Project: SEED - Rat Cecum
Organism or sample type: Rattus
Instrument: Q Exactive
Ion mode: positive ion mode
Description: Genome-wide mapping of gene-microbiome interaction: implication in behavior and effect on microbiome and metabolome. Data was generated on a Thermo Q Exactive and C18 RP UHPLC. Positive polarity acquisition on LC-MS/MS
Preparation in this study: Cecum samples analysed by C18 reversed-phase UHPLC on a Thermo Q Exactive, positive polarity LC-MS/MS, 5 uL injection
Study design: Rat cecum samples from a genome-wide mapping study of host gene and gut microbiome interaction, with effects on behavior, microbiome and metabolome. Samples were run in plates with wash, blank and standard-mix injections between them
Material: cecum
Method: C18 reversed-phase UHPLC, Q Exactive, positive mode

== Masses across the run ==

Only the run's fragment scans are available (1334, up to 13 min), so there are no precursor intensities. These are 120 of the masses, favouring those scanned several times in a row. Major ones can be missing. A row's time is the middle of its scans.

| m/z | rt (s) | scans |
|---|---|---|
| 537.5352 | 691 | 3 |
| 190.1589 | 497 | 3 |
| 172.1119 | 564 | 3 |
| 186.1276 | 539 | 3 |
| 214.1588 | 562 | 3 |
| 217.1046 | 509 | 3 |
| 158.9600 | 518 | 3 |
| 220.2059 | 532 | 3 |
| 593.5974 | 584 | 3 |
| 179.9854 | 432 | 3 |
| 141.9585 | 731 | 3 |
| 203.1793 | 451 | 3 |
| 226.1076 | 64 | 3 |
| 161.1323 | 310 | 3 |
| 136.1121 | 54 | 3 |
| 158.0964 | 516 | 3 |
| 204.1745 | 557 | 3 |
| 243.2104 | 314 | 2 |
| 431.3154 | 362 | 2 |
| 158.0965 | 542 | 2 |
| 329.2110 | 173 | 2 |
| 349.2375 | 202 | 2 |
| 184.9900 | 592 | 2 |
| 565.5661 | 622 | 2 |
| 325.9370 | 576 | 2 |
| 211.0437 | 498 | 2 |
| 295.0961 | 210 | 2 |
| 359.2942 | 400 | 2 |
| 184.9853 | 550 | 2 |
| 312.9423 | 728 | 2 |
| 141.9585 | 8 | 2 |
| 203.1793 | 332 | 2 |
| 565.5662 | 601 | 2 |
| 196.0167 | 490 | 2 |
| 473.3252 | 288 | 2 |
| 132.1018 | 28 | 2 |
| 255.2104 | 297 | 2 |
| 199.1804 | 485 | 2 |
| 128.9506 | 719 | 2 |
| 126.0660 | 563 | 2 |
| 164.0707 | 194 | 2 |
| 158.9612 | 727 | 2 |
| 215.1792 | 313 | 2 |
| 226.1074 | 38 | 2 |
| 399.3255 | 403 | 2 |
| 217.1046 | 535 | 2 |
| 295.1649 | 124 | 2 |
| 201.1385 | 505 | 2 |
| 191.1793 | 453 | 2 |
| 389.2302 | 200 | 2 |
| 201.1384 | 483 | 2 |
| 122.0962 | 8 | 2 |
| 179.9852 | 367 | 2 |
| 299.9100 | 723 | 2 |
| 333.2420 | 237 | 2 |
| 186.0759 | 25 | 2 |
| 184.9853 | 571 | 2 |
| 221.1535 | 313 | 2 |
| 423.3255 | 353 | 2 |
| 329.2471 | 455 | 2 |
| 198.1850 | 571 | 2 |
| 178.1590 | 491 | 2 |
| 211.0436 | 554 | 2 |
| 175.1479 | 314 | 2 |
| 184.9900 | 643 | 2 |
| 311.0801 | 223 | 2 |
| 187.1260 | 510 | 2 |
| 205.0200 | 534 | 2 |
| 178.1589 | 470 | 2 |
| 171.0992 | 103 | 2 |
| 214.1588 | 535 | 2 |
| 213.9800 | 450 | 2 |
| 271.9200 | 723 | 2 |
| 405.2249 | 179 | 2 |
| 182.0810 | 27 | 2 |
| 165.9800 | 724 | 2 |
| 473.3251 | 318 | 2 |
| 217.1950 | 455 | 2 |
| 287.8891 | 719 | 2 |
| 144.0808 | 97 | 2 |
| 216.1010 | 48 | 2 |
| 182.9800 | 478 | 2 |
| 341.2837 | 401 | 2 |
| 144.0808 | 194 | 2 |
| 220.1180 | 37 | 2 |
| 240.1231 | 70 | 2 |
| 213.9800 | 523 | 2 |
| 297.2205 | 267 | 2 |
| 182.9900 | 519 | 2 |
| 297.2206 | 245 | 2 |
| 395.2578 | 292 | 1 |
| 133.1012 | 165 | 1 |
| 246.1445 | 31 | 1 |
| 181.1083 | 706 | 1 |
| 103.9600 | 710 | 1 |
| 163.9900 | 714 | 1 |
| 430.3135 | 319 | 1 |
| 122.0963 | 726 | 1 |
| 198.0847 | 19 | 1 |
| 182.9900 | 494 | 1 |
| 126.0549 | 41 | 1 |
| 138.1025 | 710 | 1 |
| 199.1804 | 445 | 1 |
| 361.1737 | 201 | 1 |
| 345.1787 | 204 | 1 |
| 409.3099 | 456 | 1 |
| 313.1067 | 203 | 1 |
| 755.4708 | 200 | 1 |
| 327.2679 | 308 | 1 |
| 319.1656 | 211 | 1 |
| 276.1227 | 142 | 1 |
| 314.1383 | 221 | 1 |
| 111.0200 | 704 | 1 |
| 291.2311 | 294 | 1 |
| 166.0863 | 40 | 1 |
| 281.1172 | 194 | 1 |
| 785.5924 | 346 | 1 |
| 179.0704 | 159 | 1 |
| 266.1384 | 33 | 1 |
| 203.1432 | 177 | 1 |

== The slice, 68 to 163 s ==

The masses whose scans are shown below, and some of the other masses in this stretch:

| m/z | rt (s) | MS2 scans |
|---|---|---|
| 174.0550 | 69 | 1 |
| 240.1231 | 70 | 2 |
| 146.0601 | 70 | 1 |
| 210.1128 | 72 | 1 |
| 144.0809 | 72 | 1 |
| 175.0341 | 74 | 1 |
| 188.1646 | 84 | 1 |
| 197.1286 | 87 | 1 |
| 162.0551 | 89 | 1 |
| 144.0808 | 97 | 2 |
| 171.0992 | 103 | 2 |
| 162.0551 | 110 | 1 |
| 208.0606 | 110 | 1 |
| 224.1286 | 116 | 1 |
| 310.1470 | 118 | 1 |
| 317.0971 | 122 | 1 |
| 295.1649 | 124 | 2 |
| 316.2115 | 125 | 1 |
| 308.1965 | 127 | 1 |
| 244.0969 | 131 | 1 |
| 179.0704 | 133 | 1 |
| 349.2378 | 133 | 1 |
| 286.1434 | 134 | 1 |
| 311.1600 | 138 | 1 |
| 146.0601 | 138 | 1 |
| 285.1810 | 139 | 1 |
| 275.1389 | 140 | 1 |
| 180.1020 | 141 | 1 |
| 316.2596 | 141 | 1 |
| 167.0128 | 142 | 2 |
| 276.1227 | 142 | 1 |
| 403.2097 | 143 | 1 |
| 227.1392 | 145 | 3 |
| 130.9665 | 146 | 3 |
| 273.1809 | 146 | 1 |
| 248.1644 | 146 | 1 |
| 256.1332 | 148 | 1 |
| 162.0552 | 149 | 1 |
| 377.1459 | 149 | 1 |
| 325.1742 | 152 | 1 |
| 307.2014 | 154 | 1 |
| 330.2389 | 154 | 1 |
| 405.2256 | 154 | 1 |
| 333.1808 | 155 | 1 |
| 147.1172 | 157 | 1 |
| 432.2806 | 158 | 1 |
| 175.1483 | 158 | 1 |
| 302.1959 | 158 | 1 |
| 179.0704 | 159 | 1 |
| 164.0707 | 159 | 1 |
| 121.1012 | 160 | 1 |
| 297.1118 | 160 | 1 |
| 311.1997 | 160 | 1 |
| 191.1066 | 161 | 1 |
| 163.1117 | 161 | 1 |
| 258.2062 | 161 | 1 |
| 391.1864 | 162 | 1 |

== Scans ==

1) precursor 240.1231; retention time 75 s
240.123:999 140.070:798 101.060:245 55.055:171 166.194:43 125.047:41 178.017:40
Fragments: 140.070 C7H10NO2+, 101.060 C5H9O2+, 55.055 C4H7+. Ion formula C12H18NO4+; adduct and structure open.
Chance of each structure for C12H17NO4 [M+H]+: CCc1c(O)c(=O)ccn1CCCCC(=O)O (in silico), p=0.17; something else, p=0.83

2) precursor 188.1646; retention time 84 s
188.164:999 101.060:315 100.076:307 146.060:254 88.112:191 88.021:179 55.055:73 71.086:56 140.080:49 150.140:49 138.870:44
Fragments: 101.060 C5H9O2+, 100.076 C5H10NO+, 88.112 C5H14N+, 71.086 C5H11+, 55.055 C4H7+. C10H22NO2+; most likely C10H21NO2 as [M+H]+. No structure assigned.

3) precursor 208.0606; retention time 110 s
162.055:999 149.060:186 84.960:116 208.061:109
C10H10NO4+; most likely C10H9NO4 as [M+H]+. No structure assigned.

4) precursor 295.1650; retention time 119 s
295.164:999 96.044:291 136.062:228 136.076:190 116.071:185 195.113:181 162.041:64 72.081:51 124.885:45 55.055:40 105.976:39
Ion formula C15H23N2O4+; adduct and structure open.

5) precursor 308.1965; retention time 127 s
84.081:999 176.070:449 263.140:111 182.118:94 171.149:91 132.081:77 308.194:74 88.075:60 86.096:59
Ion formula C16H26N3O3+; adduct and structure open.

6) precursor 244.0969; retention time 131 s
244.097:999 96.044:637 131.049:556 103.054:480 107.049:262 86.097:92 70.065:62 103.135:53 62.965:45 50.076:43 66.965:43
Ion formula C14H14NO3+; adduct and structure open.

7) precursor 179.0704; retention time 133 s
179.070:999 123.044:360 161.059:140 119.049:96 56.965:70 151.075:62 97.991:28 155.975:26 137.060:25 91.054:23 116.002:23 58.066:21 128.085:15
Ion formula C10H11O3+; adduct and structure open.

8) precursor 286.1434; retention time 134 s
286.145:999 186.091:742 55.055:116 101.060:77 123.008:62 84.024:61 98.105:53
Peaks explained: 186.091 C12H12NO+, 101.060 C5H9O2+, 55.055 C4H7+. Ion formula C17H20NO3+; adduct and structure open.

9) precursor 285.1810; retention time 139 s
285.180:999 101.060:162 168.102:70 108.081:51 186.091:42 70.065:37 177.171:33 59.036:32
C14H25N2O4+; most likely C14H24N2O4 as [M+H]+. No structure assigned. A better scan would help confirm this.

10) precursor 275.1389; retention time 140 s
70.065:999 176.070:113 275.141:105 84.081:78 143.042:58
Peaks explained: 176.070 C10H10NO2+, 70.065 C4H8N+. C15H19N2O3+; most likely C15H18N2O3 as [M+H]+. No structure assigned.

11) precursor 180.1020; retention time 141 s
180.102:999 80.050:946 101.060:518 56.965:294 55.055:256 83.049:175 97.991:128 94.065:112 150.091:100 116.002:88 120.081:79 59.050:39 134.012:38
Fragment formulas: 101.060 C5H9O2+, 80.050 C5H6N+, 55.055 C4H7+. Ion formula C10H14NO2+; adduct and structure open.
Chance of each structure for C10H14NO2 [M]+: carboxybutylpyridinium, O=C(O)CCCC[n+]1ccccc1, p=0.29; something else, p=0.71

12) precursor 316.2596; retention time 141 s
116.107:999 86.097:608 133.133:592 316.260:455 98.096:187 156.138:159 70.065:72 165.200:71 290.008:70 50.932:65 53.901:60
Tentative formulas, best first: C16H34N3O3+ 0.65. Top candidate: [M+H]+ of C16H33N3O3. Assuming C16H34N3O3+: fragment formulas: 116.107 C6H14NO+, 86.097 C5H12N+.

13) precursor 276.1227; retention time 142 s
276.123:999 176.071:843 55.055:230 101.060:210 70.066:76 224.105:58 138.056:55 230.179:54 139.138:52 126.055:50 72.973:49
Peaks explained: 176.071 C10H10NO2+, 101.060 C5H9O2+, 55.055 C4H7+. Ion formula C15H18NO4+; adduct and structure open.

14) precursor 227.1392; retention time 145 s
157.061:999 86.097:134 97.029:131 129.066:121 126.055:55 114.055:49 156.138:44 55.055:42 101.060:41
Likely pentobarbital, CCCC(C)C1(CC)C(=O)NC(=O)NC1=O (C11H18N2O3, [M+H]+).
Chance of each structure for C11H18N2O3 [M+H]+: pentobarbital, CCCC(C)C1(CC)C(=O)NC(=O)NC1=O, p=0.75; 5-ethyl-5-pentan-3-yl-1,3-diazinane-2,4,6-trione, CCC(CC)C1(CC)C(=O)NC(=O)NC1=O, p=0.05; something else, p=0.20

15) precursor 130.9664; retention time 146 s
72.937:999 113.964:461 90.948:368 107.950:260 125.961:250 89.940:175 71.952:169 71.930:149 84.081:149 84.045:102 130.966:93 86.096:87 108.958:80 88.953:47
Reads as inorganic or metal-containing ion.

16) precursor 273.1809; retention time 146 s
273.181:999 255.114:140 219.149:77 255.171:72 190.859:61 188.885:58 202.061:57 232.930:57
Tentative composition C13H25N2O4+. A better scan would help confirm this.

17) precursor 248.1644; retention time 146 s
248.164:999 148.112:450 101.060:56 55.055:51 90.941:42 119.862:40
Ion formula C15H22NO2+; adduct and structure open.

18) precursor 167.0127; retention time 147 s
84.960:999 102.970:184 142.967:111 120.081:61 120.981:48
Likely calcium adduct ion: CaC5H7N2O2+.

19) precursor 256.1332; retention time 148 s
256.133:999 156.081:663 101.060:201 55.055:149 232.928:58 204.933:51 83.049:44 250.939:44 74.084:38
Peaks explained: 156.081 C11H10N+, 101.060 C5H9O2+, 55.055 C4H7+. C16H18NO2+; most likely C16H18NO2 as [M]+. No structure assigned. Class: Pyridines and derivatives.
Chance of each structure for C16H18NO2 [M]+: O=C(O)CCCC[n+]1ccc(-c2ccccc2)cc1 (in silico), p=0.18; O=C(O)CCCC[n+]1cccc(-c2ccccc2)c1 (in silico), p=0.03; something else, p=0.79

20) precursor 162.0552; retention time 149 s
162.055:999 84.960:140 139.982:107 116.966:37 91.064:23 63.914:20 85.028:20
Tentative composition C9H8NO2+. A better scan would help confirm this.

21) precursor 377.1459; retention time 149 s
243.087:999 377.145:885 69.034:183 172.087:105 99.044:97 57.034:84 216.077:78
Fragment formulas: 243.087 C12H11N4O2+, 69.034 C4H5O+. Putatively Riboflavin (C17H20N4O6, [M+H]+): [nH]1c(=O)nc2n(CC(O)C(O)C(O)CO)c3cc(C)c(C)cc3nc-2c1=O. (Pteridines and derivatives)

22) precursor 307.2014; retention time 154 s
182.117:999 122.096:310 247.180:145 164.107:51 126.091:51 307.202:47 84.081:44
Assigned product ions: 182.117 C10H16NO2+, 122.096 C8H12N+. Tentative composition C17H27N2O3+.

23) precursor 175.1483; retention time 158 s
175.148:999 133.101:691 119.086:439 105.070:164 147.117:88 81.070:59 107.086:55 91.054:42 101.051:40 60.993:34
Ion formula C13H19+; adduct and structure open.
Chance of each structure for C13H20O [M+H-H2O]+: 2,5,5-trimethyl-1,3,6,7-tetrahydronaphthalen-2-ol, CC1(O)CC=C2C(=CCCC2(C)C)C1, p=0.12; CC1=CC2=CC(O)CC(C)(C)C2CC1 (in silico), p=0.03; something else, p=0.85

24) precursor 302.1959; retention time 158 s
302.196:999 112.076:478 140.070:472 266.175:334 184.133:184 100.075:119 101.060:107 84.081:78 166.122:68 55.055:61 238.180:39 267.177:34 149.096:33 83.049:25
C15H28NO5+; most likely C15H27NO5 as [M+H]+. No structure assigned.

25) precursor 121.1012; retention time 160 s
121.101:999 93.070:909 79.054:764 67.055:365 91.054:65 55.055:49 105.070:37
Ion formula C9H13+; adduct and structure open.

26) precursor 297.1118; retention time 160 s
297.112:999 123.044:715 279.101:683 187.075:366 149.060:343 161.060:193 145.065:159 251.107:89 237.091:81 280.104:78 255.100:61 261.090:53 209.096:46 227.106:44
Ion formula C18H17O4+; adduct and structure open.

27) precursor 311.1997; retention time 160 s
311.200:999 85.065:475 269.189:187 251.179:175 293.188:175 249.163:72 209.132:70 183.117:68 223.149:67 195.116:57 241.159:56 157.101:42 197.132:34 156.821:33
Ion formula C21H27O2+; adduct and structure open.
Chance of each structure: CC(=O)C1CC=C2C3=C(CCC21C)C1(C)CCC(=O)C=C1CC3 as [M+H]+, p=0.26; CC(=O)C1CCC2C3C=CC4=CC(=O)CCC4(C)C3C(O)CC12C as [M+H-H2O]+, p=0.09; 12ss-Hydroxy-pregna-4,6-dien-3,20-dion, CC(=O)C1CCC2C3C=CC4=CC(=O)CCC4(C)C3CC(O)C12C as [M+H-H2O]+, p=0.08; something else, p=0.57

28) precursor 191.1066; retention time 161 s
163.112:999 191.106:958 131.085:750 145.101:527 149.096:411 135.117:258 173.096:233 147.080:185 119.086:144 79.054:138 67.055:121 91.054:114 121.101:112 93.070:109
Ion formula C12H15O2+; adduct and structure open.

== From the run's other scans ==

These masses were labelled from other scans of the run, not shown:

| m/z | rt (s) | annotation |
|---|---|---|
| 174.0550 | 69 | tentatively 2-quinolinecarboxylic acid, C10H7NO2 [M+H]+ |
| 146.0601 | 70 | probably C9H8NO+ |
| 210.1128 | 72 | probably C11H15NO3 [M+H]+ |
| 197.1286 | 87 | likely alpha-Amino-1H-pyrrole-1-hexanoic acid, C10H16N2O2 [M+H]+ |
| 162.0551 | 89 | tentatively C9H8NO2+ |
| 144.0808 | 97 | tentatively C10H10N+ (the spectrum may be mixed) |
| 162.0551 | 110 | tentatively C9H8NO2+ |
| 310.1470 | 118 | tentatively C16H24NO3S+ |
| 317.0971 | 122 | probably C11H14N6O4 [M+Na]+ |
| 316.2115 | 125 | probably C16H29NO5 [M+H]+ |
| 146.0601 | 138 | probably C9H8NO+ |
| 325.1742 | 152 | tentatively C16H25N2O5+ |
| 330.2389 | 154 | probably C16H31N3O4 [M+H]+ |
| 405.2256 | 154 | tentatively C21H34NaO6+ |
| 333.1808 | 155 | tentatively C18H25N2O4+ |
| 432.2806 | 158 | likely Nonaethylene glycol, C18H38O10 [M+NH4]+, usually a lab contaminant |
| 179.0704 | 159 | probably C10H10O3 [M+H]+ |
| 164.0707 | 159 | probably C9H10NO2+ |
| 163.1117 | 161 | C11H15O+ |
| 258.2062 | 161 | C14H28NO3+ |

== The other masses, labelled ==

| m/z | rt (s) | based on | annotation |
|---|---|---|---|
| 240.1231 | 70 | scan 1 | C12H18NO4+ |
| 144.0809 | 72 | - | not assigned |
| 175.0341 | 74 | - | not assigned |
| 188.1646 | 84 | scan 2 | probably C10H21NO2 [M+H]+ |
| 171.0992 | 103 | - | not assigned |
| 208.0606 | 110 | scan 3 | probably C10H9NO4 [M+H]+ |
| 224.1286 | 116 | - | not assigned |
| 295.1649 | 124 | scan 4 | C15H23N2O4+ |
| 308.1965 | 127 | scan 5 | C16H26N3O3+ |
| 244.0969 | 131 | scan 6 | C14H14NO3+ |
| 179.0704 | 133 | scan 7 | C10H11O3+ |
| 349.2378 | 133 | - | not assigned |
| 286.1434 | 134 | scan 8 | C17H20NO3+ |
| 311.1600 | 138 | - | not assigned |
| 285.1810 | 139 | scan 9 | probably C14H24N2O4 [M+H]+ |
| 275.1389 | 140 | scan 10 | probably C15H18N2O3 [M+H]+ |
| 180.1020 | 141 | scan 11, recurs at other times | C10H14NO2+ (perhaps background, or a peak's tail) |
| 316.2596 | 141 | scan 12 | not assigned |
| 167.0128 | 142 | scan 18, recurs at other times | probably a calcium adduct ion (perhaps background, or a peak's tail) |
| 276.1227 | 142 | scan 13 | C15H18NO4+ |
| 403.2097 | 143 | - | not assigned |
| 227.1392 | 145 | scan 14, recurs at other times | likely pentobarbital, C11H18N2O3 [M+H]+ (perhaps background, or a peak's tail) |
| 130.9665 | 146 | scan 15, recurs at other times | probably an inorganic or metal-containing ion (perhaps background, or a peak's tail) |
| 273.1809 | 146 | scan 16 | tentatively C13H25N2O4+ |
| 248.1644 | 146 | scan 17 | C15H22NO2+ |
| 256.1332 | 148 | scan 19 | probably C16H18NO2 [M]+ |
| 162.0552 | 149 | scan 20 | tentatively C9H8NO2+ |
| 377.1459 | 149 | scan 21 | putatively Riboflavin, C17H20N4O6 [M+H]+ |
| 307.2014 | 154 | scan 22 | tentatively C17H27N2O3+ |
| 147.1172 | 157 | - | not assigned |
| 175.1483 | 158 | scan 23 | C13H19+ |
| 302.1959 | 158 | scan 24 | probably C15H27NO5 [M+H]+ |
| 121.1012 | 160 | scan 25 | C9H13+ |
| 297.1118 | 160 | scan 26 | C18H17O4+ |
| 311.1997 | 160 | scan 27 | C21H27O2+ |
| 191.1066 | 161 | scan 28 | C12H15O2+ |
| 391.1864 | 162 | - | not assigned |